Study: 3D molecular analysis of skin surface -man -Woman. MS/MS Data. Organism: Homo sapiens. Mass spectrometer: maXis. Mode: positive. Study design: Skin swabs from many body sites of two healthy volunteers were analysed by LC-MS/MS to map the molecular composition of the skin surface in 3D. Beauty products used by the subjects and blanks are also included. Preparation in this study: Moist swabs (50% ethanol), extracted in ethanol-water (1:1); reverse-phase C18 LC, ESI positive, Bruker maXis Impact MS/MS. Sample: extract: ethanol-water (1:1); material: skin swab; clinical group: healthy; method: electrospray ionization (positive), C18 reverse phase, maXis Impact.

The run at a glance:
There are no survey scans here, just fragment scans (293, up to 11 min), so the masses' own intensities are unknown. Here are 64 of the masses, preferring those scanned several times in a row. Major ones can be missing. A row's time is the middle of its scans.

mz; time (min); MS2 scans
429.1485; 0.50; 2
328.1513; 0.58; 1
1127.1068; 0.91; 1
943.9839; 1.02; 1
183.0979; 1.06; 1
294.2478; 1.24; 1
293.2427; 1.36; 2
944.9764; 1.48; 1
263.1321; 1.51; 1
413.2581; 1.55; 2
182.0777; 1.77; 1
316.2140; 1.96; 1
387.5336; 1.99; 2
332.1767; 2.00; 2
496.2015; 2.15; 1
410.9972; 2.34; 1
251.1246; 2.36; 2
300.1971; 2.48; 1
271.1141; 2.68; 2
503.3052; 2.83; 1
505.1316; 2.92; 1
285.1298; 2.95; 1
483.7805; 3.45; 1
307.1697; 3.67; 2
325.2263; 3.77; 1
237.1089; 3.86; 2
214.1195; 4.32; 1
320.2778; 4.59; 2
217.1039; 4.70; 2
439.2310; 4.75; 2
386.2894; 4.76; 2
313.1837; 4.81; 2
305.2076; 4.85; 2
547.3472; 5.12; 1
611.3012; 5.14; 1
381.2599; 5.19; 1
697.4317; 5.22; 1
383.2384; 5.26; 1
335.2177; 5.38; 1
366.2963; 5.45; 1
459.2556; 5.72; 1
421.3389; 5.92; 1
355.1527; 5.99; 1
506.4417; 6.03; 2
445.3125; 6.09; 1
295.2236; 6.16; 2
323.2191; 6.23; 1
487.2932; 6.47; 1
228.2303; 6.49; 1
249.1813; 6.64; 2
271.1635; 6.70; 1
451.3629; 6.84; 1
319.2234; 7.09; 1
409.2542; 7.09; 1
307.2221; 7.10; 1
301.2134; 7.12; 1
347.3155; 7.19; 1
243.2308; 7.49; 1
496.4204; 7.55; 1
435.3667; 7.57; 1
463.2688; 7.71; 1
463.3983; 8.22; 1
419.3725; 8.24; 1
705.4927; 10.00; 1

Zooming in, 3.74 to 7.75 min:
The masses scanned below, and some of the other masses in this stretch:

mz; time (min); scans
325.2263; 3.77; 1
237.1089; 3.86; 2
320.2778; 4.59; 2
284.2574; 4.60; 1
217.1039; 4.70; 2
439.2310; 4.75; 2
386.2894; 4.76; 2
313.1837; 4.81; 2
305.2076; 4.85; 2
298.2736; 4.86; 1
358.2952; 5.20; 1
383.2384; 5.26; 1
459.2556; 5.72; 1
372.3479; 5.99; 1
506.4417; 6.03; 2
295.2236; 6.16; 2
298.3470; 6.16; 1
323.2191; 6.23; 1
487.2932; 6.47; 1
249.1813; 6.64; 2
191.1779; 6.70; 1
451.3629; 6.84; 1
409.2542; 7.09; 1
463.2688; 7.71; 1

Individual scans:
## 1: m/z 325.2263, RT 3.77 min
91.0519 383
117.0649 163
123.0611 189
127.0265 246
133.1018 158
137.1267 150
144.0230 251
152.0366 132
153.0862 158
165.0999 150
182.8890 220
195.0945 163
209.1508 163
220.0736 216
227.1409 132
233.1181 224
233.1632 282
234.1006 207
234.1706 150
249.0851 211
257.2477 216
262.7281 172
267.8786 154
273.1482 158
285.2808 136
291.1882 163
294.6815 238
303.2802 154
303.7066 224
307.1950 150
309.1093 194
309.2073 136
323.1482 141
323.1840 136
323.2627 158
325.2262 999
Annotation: Ion formula probably C21H29N2O+. Some main peaks are unassigned, so the spectrum may be mixed.

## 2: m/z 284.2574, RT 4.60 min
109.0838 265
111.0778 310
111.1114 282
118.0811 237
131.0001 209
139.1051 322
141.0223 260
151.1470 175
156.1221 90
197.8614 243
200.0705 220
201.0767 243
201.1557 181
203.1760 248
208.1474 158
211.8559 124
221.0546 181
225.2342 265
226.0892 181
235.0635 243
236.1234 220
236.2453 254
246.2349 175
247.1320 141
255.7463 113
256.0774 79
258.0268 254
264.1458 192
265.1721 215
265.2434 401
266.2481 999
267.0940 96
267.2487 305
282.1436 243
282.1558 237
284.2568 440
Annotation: Ion formula probably C17H34NO2+. Some main peaks are unassigned, so the spectrum may be mixed.

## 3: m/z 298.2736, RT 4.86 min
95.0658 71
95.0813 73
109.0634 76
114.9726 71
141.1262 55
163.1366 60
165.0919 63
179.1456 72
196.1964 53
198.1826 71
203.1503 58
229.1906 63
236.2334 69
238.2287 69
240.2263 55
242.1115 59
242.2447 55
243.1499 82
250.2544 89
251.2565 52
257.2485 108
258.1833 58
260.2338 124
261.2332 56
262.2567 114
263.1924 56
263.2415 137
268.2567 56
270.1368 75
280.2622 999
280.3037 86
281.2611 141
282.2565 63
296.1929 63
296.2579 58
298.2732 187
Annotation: The ion is C18H36NO2+.
Fragment ions:
- 298.2732 = C18H36NO2+ (precursor)
- 280.2622 = C18H34NO+
- 257.2485 = C16H33O2+
- 250.2544 = C17H32N+
- 141.1262 = C9H17O+
- 109.0634 = C7H9O+

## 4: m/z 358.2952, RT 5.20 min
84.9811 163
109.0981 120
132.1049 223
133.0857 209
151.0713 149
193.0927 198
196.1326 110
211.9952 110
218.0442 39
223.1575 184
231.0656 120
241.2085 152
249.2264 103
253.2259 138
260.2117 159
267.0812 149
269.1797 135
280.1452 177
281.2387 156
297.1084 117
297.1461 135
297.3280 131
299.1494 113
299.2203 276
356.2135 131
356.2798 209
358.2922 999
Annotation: Ion formula probably C20H40NO4+. Some main peaks are unassigned, so the spectrum may be mixed.

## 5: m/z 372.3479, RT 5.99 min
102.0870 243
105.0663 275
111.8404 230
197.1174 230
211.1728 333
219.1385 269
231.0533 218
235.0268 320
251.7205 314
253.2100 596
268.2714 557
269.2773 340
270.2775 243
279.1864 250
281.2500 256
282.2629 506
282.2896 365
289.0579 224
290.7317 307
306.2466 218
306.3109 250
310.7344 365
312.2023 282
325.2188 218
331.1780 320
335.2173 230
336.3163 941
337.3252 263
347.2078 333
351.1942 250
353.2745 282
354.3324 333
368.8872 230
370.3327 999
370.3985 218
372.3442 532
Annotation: Ion formula probably C22H46NO3+. Some main peaks are unassigned, so the spectrum may be mixed.

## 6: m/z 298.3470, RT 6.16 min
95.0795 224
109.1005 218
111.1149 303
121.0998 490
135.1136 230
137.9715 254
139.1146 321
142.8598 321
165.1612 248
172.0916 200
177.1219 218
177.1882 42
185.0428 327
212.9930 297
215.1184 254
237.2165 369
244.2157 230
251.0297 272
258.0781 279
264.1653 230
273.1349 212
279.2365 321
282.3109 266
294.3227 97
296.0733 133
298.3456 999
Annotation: Ion formula probably C20H44N+. Some main peaks are unassigned, so the spectrum may be mixed.

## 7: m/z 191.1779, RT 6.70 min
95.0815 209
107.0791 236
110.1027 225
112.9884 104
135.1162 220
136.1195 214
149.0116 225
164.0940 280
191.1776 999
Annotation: Ion formula probably C14H23+. A better scan would help confirm this.

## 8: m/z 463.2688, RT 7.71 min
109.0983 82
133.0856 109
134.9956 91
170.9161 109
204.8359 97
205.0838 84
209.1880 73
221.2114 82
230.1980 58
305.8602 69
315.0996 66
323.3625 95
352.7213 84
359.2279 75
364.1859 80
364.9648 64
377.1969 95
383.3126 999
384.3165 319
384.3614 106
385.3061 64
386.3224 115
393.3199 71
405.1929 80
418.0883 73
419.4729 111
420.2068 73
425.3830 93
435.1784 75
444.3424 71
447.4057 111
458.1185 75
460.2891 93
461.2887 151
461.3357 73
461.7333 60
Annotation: Ion formula probably C21H44NaO7S+.
Fragment ions:
- 405.1929 = C17H34NaO7S+
- 383.3126 = C21H44NaO4+
- 359.2279 = C19H35O4S+
- 133.0856 = C6H13O3+
Structure candidates for C21H44O7S [M+Na]+, most likely first:
- 2-[2-(2-pentadecoxyethoxy)ethoxy]ethyl hydrogen sulfate, CCCCCCCCCCCCCCCOCCOCCOCCOS(=O)(=O)O (0.38)
- something else (0.62)

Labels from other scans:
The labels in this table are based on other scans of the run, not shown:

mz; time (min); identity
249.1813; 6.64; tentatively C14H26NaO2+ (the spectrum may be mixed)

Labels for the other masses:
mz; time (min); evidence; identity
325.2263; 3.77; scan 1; tentatively C21H29N2O+ (the spectrum may be mixed)
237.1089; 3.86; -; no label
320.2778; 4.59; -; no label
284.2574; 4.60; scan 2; tentatively C17H34NO2+ (the spectrum may be mixed)
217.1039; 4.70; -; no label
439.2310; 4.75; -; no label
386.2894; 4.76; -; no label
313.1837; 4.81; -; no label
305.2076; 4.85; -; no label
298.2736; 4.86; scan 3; C18H36NO2+
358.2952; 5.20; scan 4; tentatively C20H40NO4+ (the spectrum may be mixed)
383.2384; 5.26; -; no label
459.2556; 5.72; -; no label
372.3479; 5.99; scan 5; tentatively C22H46NO3+ (the spectrum may be mixed)
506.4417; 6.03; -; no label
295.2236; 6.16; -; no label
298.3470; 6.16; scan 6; tentatively C20H44N+ (the spectrum may be mixed)
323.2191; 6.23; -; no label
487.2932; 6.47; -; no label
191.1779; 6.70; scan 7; tentatively C14H23+
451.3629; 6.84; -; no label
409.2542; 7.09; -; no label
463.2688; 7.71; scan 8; tentatively C21H44NaO7S+